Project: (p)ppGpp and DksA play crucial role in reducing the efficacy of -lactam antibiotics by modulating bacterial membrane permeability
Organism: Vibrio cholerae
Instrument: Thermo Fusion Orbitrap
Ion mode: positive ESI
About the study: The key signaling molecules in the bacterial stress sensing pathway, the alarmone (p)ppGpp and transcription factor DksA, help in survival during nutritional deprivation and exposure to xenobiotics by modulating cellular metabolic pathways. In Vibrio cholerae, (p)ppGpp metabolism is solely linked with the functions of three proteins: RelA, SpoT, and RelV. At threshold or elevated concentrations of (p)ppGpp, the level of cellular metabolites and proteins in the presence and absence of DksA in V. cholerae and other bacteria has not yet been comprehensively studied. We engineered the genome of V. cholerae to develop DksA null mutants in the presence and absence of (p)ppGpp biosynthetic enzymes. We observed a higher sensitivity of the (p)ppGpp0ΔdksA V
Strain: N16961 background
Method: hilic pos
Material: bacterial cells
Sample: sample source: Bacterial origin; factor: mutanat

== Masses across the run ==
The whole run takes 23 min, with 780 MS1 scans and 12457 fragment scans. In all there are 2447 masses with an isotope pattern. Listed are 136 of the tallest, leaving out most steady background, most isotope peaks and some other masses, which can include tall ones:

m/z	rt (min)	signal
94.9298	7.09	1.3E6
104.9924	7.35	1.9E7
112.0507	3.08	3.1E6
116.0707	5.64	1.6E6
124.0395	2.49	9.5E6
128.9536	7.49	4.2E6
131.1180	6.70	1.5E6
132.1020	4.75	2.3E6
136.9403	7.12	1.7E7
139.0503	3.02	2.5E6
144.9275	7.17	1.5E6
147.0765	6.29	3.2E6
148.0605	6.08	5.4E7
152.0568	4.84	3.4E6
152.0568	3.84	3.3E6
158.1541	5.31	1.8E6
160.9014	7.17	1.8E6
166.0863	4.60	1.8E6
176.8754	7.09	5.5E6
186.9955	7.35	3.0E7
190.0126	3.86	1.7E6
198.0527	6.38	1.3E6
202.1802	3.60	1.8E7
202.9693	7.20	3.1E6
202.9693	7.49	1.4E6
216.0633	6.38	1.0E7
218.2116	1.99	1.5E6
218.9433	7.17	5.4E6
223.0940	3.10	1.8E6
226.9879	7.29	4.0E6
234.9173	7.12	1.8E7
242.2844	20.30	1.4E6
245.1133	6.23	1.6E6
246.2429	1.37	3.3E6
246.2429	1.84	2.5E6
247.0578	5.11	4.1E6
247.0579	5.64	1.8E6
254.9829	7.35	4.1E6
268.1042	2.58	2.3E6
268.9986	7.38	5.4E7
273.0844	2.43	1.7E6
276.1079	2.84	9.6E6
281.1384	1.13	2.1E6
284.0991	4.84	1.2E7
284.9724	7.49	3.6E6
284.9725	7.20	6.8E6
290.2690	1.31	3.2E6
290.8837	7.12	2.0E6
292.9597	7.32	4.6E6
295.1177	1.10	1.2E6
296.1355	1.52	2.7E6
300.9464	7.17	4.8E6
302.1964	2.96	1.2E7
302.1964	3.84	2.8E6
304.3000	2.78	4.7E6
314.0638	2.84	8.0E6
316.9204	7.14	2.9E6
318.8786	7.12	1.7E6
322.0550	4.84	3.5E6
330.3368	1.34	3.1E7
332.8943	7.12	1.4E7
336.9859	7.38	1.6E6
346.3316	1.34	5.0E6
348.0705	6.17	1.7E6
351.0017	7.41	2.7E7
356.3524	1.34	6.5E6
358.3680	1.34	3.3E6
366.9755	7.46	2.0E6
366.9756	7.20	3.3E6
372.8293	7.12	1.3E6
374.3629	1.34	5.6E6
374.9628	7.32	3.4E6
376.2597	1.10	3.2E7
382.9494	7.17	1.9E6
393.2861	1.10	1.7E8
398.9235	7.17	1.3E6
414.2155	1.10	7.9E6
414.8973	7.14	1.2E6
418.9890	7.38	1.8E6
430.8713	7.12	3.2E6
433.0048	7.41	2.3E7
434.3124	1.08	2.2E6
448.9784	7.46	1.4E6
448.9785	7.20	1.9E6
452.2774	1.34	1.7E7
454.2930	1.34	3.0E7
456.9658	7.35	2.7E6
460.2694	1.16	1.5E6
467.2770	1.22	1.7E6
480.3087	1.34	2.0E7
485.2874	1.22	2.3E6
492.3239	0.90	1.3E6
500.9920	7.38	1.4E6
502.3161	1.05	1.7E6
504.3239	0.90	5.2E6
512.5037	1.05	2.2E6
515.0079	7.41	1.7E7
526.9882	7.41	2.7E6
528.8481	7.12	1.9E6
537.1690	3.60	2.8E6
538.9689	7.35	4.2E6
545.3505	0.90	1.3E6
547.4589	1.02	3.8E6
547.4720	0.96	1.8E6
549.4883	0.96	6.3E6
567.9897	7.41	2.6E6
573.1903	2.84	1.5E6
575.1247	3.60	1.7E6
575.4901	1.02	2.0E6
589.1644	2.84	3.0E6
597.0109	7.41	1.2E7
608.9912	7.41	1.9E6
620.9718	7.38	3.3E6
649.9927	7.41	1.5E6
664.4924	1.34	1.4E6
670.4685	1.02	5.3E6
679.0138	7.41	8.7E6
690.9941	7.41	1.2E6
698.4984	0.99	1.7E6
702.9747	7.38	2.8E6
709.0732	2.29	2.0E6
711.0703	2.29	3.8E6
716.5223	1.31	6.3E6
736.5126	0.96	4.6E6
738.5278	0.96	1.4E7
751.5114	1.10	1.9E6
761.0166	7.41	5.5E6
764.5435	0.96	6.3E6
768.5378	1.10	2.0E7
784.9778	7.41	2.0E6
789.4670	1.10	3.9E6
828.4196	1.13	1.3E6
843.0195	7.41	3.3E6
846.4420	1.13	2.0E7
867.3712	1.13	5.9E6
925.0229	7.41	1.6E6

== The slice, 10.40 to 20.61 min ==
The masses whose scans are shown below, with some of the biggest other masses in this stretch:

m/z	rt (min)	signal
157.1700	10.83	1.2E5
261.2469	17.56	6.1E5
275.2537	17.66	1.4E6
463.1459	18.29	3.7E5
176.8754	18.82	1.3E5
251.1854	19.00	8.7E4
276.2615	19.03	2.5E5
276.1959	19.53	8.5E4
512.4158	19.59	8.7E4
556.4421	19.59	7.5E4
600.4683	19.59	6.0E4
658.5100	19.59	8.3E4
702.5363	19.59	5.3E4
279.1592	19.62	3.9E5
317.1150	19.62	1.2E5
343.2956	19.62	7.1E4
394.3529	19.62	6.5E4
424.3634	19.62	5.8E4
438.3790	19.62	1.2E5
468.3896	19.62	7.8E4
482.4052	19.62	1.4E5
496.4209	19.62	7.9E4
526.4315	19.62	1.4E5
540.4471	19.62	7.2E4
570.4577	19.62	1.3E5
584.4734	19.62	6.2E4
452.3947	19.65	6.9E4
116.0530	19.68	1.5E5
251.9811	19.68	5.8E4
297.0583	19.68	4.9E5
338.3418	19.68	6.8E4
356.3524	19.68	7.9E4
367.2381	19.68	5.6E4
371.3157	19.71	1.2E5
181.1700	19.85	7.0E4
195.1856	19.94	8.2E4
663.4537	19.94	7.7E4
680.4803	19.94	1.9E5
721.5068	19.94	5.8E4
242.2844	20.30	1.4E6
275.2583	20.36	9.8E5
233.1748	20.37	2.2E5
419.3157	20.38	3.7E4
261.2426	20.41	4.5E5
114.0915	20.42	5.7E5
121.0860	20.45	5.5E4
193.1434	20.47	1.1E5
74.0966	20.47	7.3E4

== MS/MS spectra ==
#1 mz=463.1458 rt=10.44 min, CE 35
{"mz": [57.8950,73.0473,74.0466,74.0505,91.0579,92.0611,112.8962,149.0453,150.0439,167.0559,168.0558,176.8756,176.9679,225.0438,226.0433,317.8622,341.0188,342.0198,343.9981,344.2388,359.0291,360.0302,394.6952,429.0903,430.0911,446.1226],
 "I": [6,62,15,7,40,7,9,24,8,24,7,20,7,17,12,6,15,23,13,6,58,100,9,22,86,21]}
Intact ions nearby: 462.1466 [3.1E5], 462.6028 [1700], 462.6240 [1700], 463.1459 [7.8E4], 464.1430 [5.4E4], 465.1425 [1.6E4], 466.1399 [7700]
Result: Reads as siloxane background ion.

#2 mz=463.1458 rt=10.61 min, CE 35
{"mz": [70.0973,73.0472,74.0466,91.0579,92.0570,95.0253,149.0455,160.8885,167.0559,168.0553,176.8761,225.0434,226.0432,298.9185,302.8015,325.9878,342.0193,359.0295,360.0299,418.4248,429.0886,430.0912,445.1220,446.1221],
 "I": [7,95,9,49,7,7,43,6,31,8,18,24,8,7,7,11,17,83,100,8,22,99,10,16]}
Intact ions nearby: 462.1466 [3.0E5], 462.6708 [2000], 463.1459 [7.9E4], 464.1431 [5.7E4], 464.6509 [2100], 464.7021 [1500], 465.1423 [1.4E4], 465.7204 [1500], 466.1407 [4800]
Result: Reads as siloxane background ion.

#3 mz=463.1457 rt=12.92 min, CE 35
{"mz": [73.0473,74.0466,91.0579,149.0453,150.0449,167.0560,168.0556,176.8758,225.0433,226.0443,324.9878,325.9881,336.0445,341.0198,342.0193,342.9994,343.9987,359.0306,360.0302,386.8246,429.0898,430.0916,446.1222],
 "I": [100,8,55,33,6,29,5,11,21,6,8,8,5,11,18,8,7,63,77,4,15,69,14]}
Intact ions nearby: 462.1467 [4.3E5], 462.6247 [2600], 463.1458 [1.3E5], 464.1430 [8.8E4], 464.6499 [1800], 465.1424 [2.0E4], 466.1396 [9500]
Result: Reads as siloxane background ion.

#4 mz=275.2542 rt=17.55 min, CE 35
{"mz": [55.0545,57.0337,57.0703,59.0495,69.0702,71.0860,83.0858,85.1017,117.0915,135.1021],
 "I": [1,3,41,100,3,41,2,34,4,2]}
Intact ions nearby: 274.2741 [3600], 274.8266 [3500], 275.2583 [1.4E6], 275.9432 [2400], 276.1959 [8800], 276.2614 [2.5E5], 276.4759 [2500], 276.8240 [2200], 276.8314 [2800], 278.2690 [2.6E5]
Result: Unknown.

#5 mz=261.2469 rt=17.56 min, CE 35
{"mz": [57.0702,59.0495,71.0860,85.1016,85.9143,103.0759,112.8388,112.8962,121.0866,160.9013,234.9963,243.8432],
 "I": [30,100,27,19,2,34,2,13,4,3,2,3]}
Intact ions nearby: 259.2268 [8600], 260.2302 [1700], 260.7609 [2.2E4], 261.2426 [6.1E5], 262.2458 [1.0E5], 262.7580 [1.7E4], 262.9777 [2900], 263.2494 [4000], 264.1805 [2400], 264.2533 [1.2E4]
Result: No annotation.

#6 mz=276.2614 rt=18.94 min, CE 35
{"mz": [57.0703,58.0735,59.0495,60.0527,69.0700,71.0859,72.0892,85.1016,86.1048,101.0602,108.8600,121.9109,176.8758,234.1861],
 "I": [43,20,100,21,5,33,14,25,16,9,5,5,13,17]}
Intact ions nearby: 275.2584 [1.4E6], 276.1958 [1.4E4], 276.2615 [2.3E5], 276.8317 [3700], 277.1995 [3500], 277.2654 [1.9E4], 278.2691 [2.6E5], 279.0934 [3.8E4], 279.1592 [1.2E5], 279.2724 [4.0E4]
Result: C16H35O3+; most likely C16H34O3 as [M+H]+. No structure assigned. What was isolated is the M+1 isotope of that ion.

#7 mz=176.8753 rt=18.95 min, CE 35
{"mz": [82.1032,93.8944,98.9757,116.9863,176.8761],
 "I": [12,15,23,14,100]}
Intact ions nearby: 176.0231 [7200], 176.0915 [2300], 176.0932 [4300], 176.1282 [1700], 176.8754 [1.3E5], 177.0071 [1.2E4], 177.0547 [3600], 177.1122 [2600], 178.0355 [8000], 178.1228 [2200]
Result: Reads as inorganic or metal-containing ion.

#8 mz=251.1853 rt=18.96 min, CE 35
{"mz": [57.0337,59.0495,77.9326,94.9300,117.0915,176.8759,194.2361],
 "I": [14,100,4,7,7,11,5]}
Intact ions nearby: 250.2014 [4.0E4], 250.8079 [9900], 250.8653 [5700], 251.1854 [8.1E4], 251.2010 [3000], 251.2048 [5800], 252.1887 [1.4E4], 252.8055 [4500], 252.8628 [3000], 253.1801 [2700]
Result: [M+H]+ of C12H26O5; best candidate, uncertain: Tetrapropylene glycol, CC(O)COC(C)COC(C)COC(C)CO.
Ranked candidates for C12H26O5 [M+H]+: Tetrapropylene glycol, CC(O)COC(C)COC(C)COC(C)CO, p=53% | CC(O)COC(C)COCC(C)OCC(C)O, p=6% | 1-[2-[2-(2-hydroxypropoxy)propoxy]propoxy]propan-2-ol, CC(O)COCC(C)OCC(C)OCC(C)O, p=5% | CC(O)COCC(C)OC(C)COCC(C)O, p=5% | 3-[3-[3-(3-hydroxypropoxy)propoxy]propoxy]propan-1-ol, OCCCOCCCOCCCOCCCO, p=5% | none of these, p=26%
Fragment ions: m/z 117.0915 C6H13O2+ | m/z 59.0495 C3H7O+ | m/z 57.0337 C3H5O+

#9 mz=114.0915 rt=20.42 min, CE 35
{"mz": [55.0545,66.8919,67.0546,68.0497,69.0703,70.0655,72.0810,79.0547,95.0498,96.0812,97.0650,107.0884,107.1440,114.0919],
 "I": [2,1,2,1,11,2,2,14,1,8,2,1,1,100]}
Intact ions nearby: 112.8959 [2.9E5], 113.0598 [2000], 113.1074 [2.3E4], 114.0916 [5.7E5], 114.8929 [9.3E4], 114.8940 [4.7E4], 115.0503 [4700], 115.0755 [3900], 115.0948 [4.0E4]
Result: Ion formula C6H12NO+; adduct and structure open.
Fragment ions: m/z 114.0919 C6H12NO+ precursor | m/z 97.0650 C6H9O+ | m/z 96.0812 C6H10N+ | m/z 79.0547 C6H7+ | m/z 72.0810 C4H10N+ | m/z 70.0655 C4H8N+ | m/z 69.0703 C5H9+ | m/z 68.0497 C4H6N+ | m/z 67.0546 C5H7+ | m/z 55.0545 C4H7+

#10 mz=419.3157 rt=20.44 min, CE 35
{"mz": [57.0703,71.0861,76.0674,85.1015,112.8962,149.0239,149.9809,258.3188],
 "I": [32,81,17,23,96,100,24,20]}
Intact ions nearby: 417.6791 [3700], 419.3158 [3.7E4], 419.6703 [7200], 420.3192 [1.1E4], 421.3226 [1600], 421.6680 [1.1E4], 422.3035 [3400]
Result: C26H43O4+; most likely C26H42O4 as [M+H]+. No structure assigned.
Fragment ions: m/z 149.0239 C8H5O3+ | m/z 85.1015 C6H13+ | m/z 71.0861 C5H11+ | m/z 57.0703 C4H9+

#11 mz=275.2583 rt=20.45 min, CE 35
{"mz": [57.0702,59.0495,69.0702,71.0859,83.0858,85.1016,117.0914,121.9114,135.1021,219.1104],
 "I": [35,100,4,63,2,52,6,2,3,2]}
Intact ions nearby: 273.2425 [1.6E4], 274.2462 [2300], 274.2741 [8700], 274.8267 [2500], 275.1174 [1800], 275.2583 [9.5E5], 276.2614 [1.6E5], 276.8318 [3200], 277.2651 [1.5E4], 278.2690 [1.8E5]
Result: C16H35O3+; most likely C16H34O3 as [M+H]+. No structure assigned.
Ranked candidates for C16H34O3 [M+H]+: 1-(1-decoxypropan-2-yloxy)propan-2-ol, CCCCCCCCCCOCC(C)OCC(C)O, p=11% | CC(C)CCCC(C)CCOCC(C)OCC(C)O (in silico), p=8% | none of these, p=81%
Fragment ions: m/z 117.0914 C6H13O2+ | m/z 85.1016 C6H13+ | m/z 71.0859 C5H11+ | m/z 69.0702 C5H9+ | m/z 59.0495 C3H7O+ | m/z 57.0702 C4H9+

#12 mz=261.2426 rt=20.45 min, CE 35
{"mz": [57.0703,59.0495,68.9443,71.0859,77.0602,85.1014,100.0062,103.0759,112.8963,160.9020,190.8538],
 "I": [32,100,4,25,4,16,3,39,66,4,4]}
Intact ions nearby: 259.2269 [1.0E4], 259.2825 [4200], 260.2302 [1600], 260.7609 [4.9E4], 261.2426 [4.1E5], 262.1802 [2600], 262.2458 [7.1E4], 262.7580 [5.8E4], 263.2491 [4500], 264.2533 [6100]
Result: C15H33O3+; most likely C15H32O3 as [M+H]+. No structure assigned.
Ranked candidates for C15H32O3 [M+H]+: 1-[2-(2-methoxyethoxy)ethoxy]decane, CCCCCCCCCCOCCOCCOC, p=45% | none of these, p=55%
Fragment ions: m/z 103.0759 C5H11O2+ | m/z 85.1014 C6H13+ | m/z 77.0602 C3H9O2+ | m/z 71.0859 C5H11+ | m/z 59.0495 C3H7O+ | m/z 57.0703 C4H9+

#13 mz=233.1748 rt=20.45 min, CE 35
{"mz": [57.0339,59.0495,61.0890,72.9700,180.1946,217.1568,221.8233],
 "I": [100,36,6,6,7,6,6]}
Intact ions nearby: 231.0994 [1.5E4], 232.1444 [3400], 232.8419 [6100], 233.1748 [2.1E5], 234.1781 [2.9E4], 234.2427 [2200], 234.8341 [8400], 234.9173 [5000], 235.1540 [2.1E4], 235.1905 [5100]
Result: Ion formula C12H25O4+; adduct and structure open.
Ranked candidates: Tetrapropylene glycol, CC(O)COC(C)COC(C)COC(C)CO as [M+H-H2O]+, p=6% | CC=COCC(C)OCC(C)OCC(C)O as [M+H]+, p=5% | CC=COC(C)COCC(C)OCC(C)O as [M+H]+ (in silico), p=5% | 3-[3-(3-prop-2-enoxypropoxy)propoxy]propan-1-ol, C=CCOCCCOCCCOCCCO as [M+H]+, p=5% | none of these, p=79%
Fragment ions: m/z 59.0495 C3H7O+ | m/z 57.0339 C3H5O+

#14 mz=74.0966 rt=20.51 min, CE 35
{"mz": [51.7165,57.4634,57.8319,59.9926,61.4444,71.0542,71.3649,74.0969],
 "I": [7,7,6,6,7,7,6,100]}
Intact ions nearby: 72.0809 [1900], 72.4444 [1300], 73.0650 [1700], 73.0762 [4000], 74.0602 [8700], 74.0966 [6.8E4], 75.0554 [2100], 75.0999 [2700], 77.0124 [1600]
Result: Tentative composition C4H12N+. This scan alone may not settle the call.

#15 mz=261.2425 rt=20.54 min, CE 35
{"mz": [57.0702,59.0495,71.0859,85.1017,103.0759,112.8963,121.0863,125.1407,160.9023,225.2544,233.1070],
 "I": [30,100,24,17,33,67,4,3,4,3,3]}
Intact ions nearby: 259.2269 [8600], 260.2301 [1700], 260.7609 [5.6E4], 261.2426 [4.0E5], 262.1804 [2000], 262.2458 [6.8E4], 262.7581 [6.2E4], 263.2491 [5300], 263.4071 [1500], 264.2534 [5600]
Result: C15H33O3+; most likely C15H32O3 as [M+H]+. No structure assigned. Class: Organooxygen compounds.
Ranked candidates for C15H32O3 [M+H]+: 1-[2-(2-methoxyethoxy)ethoxy]decane, CCCCCCCCCCOCCOCCOC, p=45% | none of these, p=55%
Fragment ions: m/z 121.0863 C5H13O3+ | m/z 103.0759 C5H11O2+ | m/z 85.1017 C6H13+ | m/z 71.0859 C5H11+ | m/z 59.0495 C3H7O+ | m/z 57.0702 C4H9+

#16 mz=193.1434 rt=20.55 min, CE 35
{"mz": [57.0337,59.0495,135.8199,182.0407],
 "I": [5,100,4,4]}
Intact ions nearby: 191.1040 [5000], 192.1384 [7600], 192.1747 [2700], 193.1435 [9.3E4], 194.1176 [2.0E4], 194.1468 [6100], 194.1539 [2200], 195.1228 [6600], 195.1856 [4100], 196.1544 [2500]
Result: C9H21O4+; most likely C9H20O4 as [M+H]+. No structure assigned.
Fragment ions: m/z 59.0495 C3H7O+ | m/z 57.0337 C3H5O+

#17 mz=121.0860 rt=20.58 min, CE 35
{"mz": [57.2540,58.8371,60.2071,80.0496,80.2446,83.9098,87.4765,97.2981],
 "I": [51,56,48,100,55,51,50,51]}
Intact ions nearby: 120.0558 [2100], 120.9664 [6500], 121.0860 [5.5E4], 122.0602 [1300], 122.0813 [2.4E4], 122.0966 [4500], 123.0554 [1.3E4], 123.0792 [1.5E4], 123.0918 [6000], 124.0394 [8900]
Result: Tentative composition C5H13O3+. This scan alone may not settle the call. Some main peaks are unassigned, so the spectrum may be mixed.

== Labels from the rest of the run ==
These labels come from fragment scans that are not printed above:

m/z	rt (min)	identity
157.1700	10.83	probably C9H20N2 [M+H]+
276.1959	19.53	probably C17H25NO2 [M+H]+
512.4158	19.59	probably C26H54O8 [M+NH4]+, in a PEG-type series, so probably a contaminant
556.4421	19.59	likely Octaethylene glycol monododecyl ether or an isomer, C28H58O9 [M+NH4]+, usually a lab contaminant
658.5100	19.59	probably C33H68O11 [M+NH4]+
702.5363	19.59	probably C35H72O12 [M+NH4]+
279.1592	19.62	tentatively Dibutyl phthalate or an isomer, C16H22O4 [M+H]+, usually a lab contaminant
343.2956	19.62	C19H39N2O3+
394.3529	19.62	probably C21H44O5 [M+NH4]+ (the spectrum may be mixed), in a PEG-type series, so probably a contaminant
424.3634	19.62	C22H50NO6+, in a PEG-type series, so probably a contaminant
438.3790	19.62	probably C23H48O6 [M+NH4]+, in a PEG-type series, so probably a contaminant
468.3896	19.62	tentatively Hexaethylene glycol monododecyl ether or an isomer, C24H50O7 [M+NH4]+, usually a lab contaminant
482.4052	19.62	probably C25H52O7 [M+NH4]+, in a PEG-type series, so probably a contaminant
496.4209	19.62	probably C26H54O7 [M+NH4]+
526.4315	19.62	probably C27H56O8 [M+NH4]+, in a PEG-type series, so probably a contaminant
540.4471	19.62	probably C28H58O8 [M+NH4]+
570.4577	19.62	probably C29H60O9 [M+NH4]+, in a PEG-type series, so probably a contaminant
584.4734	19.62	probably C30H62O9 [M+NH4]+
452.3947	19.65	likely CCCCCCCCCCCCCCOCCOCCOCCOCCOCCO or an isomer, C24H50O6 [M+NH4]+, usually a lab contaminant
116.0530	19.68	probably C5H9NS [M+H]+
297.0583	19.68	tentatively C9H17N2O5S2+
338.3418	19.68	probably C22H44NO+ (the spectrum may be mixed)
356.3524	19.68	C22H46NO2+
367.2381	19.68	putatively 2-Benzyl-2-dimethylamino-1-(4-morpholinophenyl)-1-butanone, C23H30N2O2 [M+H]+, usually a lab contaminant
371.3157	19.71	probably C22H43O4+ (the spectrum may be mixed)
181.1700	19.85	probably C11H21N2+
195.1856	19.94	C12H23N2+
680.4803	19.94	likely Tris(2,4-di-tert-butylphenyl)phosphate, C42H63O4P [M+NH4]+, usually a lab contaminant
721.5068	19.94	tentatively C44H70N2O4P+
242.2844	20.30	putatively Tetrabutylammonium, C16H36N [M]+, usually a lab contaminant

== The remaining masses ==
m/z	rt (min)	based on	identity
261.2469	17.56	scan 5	unlabelled
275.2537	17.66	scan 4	unlabelled
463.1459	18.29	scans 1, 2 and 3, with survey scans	probably an isotope peak of 462.1469
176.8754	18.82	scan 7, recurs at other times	probably an inorganic or metal-containing ion (perhaps background, or a peak's tail)
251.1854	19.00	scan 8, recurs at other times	tentatively Tetrapropylene glycol, C12H26O5 [M+H]+, usually a lab contaminant (perhaps background, or a peak's tail)
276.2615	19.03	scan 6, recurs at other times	perhaps an isotope peak of C16H35O3+ (perhaps background, or a peak's tail)
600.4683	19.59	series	probably a PEG-type polymer or detergent, one of a series with steps of C2H4O
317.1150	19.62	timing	probably [M+K]+ of the molecule that gives 279.1592 (tentatively Dibutyl phthalate or an isomer), usually a lab contaminant
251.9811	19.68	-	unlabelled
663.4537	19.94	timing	probably [M+H]+ of the molecule that gives 680.4803 (likely Tris(2,4-di-tert-butylphenyl)phosphate), usually a lab contaminant
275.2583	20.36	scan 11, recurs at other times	probably C16H34O3 [M+H]+ (perhaps background, or a peak's tail)
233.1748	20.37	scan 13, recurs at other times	C12H25O4+ (perhaps background, or a peak's tail)
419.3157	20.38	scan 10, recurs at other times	probably C26H42O4 [M+H]+ (perhaps background, or a peak's tail)
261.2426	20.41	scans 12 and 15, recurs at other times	probably C15H32O3 [M+H]+ (perhaps background, or a peak's tail)
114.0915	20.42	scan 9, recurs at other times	C6H12NO+ (perhaps background, or a peak's tail)
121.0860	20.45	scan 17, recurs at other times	tentatively C5H13O3+ (the spectrum may be mixed) (perhaps background, or a peak's tail)
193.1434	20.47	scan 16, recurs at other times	probably C9H20O4 [M+H]+ (perhaps background, or a peak's tail)
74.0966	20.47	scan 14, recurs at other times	tentatively C4H12N+ (perhaps background, or a peak's tail)

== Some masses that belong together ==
- At 19.62 min, 2 masses probably come from one molecule, tentatively Dibutyl phthalate or an isomer (C16H22O4), usually a lab contaminant: 279.1592 [M+H]+ and 317.1150 [M+K]+.
- At 19.94 min, 2 masses probably come from one molecule, likely Tris(2,4-di-tert-butylphenyl)phosphate (C42H63O4P), usually a lab contaminant: 680.4803 [M+NH4]+ and 663.4537 [M+H]+.